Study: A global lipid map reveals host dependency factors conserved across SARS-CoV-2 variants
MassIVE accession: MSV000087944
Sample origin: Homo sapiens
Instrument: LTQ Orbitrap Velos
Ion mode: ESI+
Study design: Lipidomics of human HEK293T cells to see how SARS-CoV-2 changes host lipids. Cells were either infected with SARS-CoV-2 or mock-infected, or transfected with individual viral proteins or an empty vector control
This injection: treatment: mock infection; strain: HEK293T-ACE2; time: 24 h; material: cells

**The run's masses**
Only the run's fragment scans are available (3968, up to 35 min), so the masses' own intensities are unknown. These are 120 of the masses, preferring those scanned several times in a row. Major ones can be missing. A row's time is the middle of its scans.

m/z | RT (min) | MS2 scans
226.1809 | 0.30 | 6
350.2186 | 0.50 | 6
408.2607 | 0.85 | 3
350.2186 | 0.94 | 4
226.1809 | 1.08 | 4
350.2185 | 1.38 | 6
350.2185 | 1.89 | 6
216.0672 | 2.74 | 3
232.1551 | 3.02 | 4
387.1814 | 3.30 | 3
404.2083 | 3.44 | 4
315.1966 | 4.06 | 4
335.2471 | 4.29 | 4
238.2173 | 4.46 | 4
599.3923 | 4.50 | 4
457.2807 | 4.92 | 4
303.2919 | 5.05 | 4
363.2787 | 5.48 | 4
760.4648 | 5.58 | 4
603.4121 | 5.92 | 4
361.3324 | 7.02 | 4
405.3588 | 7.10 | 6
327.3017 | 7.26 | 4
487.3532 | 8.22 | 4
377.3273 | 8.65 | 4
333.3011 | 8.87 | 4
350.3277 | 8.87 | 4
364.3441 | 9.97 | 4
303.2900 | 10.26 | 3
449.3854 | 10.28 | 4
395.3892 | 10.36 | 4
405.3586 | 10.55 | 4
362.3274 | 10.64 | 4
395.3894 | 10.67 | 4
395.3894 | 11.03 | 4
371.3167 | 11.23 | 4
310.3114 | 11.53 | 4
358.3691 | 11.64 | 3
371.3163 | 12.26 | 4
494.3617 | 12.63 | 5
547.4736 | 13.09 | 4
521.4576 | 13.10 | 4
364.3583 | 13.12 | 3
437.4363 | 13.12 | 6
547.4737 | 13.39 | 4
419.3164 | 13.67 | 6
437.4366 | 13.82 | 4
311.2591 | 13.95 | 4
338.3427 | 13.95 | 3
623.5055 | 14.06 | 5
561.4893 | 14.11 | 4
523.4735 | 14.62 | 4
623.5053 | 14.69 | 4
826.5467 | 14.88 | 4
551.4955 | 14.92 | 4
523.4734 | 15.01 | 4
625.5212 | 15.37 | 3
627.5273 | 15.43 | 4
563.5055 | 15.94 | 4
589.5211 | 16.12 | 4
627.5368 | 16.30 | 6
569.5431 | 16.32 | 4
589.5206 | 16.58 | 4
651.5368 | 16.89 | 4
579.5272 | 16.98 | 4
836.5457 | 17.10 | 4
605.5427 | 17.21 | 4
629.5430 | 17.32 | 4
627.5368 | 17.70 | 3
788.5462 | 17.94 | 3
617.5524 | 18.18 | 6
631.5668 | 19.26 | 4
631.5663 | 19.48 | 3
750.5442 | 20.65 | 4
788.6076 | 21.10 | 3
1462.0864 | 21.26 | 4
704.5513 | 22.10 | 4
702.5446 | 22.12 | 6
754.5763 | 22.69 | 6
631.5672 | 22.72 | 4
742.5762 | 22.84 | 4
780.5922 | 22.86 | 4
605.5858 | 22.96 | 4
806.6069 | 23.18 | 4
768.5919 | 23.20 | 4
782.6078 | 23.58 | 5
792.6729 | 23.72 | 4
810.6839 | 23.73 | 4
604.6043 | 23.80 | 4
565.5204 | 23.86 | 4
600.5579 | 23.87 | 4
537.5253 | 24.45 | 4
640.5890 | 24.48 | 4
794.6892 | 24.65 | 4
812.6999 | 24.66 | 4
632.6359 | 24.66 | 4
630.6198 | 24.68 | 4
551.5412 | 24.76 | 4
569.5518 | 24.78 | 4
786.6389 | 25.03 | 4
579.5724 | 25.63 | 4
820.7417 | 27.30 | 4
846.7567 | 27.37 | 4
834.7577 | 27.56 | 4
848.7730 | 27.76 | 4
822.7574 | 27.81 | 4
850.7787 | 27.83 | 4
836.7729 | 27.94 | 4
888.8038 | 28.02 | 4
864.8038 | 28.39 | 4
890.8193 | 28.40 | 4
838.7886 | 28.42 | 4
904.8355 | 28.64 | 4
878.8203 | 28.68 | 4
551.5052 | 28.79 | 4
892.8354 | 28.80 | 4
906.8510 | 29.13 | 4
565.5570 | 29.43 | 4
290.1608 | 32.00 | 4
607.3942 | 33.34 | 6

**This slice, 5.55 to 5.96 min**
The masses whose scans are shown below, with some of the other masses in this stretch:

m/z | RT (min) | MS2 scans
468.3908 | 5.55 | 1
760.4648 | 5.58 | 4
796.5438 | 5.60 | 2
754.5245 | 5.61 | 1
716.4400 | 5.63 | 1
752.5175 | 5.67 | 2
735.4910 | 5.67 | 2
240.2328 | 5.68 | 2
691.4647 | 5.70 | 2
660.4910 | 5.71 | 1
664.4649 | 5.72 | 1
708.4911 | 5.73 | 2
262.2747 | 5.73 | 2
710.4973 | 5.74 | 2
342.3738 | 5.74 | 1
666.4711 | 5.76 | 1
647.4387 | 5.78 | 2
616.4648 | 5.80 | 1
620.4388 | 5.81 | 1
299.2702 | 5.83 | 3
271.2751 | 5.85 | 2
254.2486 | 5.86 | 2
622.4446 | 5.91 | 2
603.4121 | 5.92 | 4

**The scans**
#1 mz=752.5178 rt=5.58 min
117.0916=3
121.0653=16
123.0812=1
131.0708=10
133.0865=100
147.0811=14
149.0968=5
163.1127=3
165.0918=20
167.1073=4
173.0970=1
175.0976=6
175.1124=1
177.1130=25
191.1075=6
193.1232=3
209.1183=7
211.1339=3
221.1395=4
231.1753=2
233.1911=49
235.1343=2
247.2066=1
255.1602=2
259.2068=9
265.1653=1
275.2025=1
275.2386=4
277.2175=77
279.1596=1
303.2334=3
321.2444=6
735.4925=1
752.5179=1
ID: Tentatively CC(C)(C)CC(C)(C)c1ccc(OCCOCCOCCOCCOCCOCCOCCOCCOCCOCCOCCOCCO)cc1 or a related isomer (C38H70O13, [M+NH4]+).
Annotated peaks: 121.0653 C8H9O+; 131.0708 C6H11O3+; 133.0865 C6H13O3+; 147.0811 C10H11O+; 149.0968 C10H13O+; 165.0918 C10H13O2+; 167.1073 C10H15O2+; 175.0976 C8H15O4+; 177.1130 C8H17O4+; 191.1075 C12H15O2+; 209.1183 C12H17O3+; 233.1911 C16H25O+; 259.2068 C18H27O+; 277.2175 C18H29O2+; 321.2444 C20H33O3+; 752.5179 C38H74NO13+ (precursor)
Chance of each structure for C38H70O13 [M+NH4]+: CC(C)(C)CC(C)(C)c1ccc(OCCOCCOCCOCCOCCOCCOCCOCCOCCOCCOCCOCCO)cc1: 42%; CCCCCCCCc1ccc(OCCOCCOCCOCCOCCOCCOCCOCCOCCOCCOCCOCCO)cc1: 17%; other: 41%

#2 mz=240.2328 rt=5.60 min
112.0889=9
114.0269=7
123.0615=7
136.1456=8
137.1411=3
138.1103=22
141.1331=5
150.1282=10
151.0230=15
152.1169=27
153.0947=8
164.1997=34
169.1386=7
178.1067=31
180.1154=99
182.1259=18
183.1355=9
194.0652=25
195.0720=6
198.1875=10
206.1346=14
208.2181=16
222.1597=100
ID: Best ion formula, uncertain: C15H30NO+. This scan alone may not settle the call. Some main peaks are unassigned, so the spectrum may be mixed.

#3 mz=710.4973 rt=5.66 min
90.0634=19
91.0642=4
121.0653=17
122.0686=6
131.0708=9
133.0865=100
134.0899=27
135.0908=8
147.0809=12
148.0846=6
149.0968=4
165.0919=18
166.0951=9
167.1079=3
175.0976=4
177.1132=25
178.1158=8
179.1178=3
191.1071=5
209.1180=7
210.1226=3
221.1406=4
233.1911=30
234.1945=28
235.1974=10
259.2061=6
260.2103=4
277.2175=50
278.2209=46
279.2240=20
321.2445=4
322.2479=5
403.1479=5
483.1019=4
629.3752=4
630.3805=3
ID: C36H70NO12+; most likely C36H66O12 as [M+NH4]+. No structure assigned. What was isolated is the M+2 isotope of that ion.

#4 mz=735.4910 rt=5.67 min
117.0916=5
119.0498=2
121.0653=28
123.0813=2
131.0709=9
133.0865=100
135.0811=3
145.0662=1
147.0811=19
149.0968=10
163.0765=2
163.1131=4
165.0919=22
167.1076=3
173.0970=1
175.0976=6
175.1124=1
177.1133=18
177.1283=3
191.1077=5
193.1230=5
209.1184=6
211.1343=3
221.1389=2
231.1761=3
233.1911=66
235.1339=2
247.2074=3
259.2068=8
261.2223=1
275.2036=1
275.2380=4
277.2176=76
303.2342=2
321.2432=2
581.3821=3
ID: Tentatively CCCCCCCCc1ccc(OCCOCCOCCOCCOCCOCCOCCOCCOCCOCCOCCOCCO)cc1 or a related isomer (C38H70O13, [M+H]+).
Annotated peaks: 117.0916 C6H13O2+; 121.0653 C8H9O+; 131.0709 C6H11O3+; 133.0865 C6H13O3+; 147.0811 C10H11O+; 149.0968 C10H13O+; 163.1131 C11H15O+; 165.0919 C10H13O2+; 175.0976 C8H15O4+; 177.1133 C8H17O4+; 191.1077 C12H15O2+; 193.1230 C12H17O2+; 209.1184 C12H17O3+; 233.1911 C16H25O+; 259.2068 C18H27O+; 277.2176 C18H29O2+

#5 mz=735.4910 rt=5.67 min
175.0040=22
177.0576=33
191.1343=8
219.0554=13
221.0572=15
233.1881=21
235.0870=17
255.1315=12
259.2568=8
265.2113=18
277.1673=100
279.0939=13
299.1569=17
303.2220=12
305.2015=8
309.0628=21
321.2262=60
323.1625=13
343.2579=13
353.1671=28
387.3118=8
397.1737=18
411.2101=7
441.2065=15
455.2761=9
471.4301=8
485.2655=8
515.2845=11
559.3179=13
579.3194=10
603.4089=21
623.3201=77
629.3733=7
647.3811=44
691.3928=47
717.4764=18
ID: The ion is C38H71O13+. This scan alone may not settle the call. Some main peaks are unassigned, so the spectrum may be mixed.

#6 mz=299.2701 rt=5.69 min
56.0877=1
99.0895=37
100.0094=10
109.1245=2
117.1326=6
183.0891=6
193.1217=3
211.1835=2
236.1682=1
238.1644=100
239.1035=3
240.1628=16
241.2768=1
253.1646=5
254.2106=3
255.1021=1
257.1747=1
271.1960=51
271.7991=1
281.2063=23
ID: The ion is C17H35N2O2+. This scan alone may not settle the call. Some main peaks are unassigned, so the spectrum may be mixed.

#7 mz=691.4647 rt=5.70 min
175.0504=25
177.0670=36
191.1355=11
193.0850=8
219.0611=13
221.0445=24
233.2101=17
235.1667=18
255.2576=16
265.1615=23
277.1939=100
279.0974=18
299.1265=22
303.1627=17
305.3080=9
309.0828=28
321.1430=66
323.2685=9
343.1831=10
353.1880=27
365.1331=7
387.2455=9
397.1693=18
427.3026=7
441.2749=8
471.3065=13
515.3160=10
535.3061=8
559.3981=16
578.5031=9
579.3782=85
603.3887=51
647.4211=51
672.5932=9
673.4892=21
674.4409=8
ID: The ion is C36H67O12+. This scan alone may not settle the call.

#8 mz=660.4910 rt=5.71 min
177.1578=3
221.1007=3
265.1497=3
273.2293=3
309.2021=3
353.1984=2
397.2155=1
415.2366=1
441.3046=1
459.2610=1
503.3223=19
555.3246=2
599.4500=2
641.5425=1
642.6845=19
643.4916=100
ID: The ion is C32H70NO12+. This scan alone may not settle the call.

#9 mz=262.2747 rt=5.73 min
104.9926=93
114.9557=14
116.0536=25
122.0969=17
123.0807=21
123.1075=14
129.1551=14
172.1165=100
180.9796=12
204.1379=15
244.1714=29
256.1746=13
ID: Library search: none. No confident formula.

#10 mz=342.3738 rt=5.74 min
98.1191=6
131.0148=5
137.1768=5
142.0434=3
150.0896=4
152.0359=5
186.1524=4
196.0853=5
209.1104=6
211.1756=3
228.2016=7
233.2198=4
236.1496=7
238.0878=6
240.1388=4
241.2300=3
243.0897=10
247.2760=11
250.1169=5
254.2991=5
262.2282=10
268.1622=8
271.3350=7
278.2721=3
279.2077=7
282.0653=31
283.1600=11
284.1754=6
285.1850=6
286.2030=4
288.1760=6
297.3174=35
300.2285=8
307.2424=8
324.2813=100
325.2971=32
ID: Best ion formula, uncertain: C22H48NO+. Some main peaks are unassigned, so the spectrum may be mixed.

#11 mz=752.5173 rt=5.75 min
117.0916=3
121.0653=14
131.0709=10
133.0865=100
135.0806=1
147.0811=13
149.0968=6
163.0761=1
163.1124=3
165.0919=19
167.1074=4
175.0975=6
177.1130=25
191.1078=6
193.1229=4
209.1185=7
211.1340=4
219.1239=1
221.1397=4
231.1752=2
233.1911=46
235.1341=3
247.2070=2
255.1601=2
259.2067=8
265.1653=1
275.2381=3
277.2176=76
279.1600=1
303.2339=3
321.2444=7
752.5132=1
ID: Tentatively CC(C)(C)CC(C)(C)c1ccc(OCCOCCOCCOCCOCCOCCOCCOCCOCCOCCOCCOCCO)cc1 or a related isomer (C38H70O13, [M+NH4]+).
Annotated peaks: 121.0653 C8H9O+; 131.0709 C6H11O3+; 133.0865 C6H13O3+; 147.0811 C10H11O+; 149.0968 C10H13O+; 165.0919 C10H13O2+; 175.0975 C8H15O4+; 177.1130 C8H17O4+; 191.1078 C12H15O2+; 209.1185 C12H17O3+; 233.1911 C16H25O+; 259.2067 C18H27O+; 277.2176 C18H29O2+; 321.2444 C20H33O3+; 752.5132 C38H74NO13+ (precursor)
Chance of each structure for C38H70O13 [M+NH4]+: CC(C)(C)CC(C)(C)c1ccc(OCCOCCOCCOCCOCCOCCOCCOCCOCCOCCOCCOCCO)cc1: 42%; CCCCCCCCc1ccc(OCCOCCOCCOCCOCCOCCOCCOCCOCCOCCOCCOCCO)cc1: 17%; other: 41%

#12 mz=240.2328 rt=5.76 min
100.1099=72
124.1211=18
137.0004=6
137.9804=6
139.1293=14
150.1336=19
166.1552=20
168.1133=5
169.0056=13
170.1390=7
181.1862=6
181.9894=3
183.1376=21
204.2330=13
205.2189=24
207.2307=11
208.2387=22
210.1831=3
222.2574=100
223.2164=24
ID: Best ion formula, uncertain: C15H30NO+. This scan alone may not settle the call. Some main peaks are unassigned, so the spectrum may be mixed.

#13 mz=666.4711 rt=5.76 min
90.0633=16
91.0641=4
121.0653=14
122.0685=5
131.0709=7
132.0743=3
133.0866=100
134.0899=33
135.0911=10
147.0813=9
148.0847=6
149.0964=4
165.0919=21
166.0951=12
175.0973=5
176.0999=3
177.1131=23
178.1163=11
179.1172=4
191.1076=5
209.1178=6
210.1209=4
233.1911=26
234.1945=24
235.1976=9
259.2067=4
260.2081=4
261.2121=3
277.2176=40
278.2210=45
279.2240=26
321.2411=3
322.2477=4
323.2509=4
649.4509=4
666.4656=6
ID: C34H66NO11+; most likely C34H62O11 as [M+NH4]+. No structure assigned. What was isolated is the M+2 isotope of that ion.

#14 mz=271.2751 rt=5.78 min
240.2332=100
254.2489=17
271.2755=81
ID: C16H35N2O+; most likely C16H34N2O as [M+H]+. No structure assigned.
Annotated peaks: 240.2332 C15H30NO+ loss of CH5N; 254.2489 C16H32NO+ loss of NH3; 271.2755 C16H35N2O+ (precursor)

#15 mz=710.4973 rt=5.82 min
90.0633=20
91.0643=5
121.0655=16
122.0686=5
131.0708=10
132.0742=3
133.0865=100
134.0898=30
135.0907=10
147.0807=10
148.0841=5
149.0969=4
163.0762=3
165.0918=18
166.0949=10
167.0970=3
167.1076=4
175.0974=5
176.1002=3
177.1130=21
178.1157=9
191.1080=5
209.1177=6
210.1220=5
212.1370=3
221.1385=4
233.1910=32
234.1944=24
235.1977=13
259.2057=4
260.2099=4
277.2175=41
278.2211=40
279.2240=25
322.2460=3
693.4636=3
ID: C36H70NO12+; most likely C36H66O12 as [M+NH4]+. No structure assigned. What was isolated is the M+2 isotope of that ion.

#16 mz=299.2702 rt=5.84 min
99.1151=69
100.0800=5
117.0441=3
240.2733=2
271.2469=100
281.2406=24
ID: The ion is C17H35N2O2+. This scan alone may not settle the call. Some main peaks are unassigned, so the spectrum may be mixed.

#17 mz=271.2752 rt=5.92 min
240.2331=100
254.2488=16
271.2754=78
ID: Tentatively N-[3-(methylamino)propyl]dodecanamide, CCCCCCCCCCCC(=O)NCCCNC or a related isomer (C16H34N2O, [M+H]+).
Annotated peaks: 240.2331 C15H30NO+ loss of CH5N; 254.2488 C16H32NO+ loss of NH3; 271.2754 C16H35N2O+ (precursor)

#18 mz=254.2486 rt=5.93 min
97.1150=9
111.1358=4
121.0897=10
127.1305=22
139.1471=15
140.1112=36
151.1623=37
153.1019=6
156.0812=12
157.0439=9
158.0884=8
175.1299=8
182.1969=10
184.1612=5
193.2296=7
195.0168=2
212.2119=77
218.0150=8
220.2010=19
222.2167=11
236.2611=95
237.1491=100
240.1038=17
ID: The ion is C16H32NO+. This scan alone may not settle the call. Some main peaks are unassigned, so the spectrum may be mixed.

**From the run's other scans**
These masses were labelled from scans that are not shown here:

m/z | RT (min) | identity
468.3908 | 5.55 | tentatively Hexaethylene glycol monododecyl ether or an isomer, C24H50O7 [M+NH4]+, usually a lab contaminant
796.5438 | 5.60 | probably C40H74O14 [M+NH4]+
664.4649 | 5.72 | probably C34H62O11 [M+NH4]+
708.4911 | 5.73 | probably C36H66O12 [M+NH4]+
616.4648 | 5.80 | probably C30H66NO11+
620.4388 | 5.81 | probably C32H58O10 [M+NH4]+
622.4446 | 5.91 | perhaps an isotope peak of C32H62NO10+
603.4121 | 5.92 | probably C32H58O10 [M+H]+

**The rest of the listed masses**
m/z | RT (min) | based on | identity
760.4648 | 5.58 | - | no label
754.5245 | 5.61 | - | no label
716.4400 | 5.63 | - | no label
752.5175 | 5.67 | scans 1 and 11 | tentatively CC(C)(C)CC(C)(C)c1ccc(OCCOCCOCCOCCOCCOCCOCCOCCOCCOCCOCCOCCO)cc1 or an isomer, C38H70O13 [M+NH4]+, usually a lab contaminant
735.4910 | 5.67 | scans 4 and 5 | tentatively CCCCCCCCc1ccc(OCCOCCOCCOCCOCCOCCOCCOCCOCCOCCOCCOCCO)cc1 or an isomer, C38H70O13 [M+H]+, usually a lab contaminant
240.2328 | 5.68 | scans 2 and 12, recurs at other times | tentatively C15H30NO+ (the spectrum may be mixed) (perhaps background, or a peak's tail)
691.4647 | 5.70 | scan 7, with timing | probably [M+H]+ of the molecule that gives 708.4911 (C36H66O12)
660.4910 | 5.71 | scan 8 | probably C32H70NO12+
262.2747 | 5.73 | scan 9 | no label
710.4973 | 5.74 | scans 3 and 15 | perhaps an isotope peak of C36H70NO12+
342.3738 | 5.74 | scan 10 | tentatively C22H48NO+ (the spectrum may be mixed)
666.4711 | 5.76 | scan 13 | perhaps an isotope peak of C34H66NO11+
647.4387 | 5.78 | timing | probably [M+H]+ of the molecule that gives 664.4649 (C34H62O11)
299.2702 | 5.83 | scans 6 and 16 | probably C17H35N2O2+ (the spectrum may be mixed)
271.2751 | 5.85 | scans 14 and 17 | tentatively N-[3-(methylamino)propyl]dodecanamide or an isomer, C16H34N2O [M+H]+, usually a lab contaminant
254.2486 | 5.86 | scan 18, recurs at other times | probably C16H32NO+ (the spectrum may be mixed) (perhaps background, or a peak's tail)

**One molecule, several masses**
- At 5.72 min, 2 masses probably come from one molecule, C34H62O11: 664.4649 [M+NH4]+ and 647.4387 [M+H]+.
- At 5.73 min, 2 masses probably come from one molecule, C36H66O12: 708.4911 [M+NH4]+ and 691.4647 [M+H]+.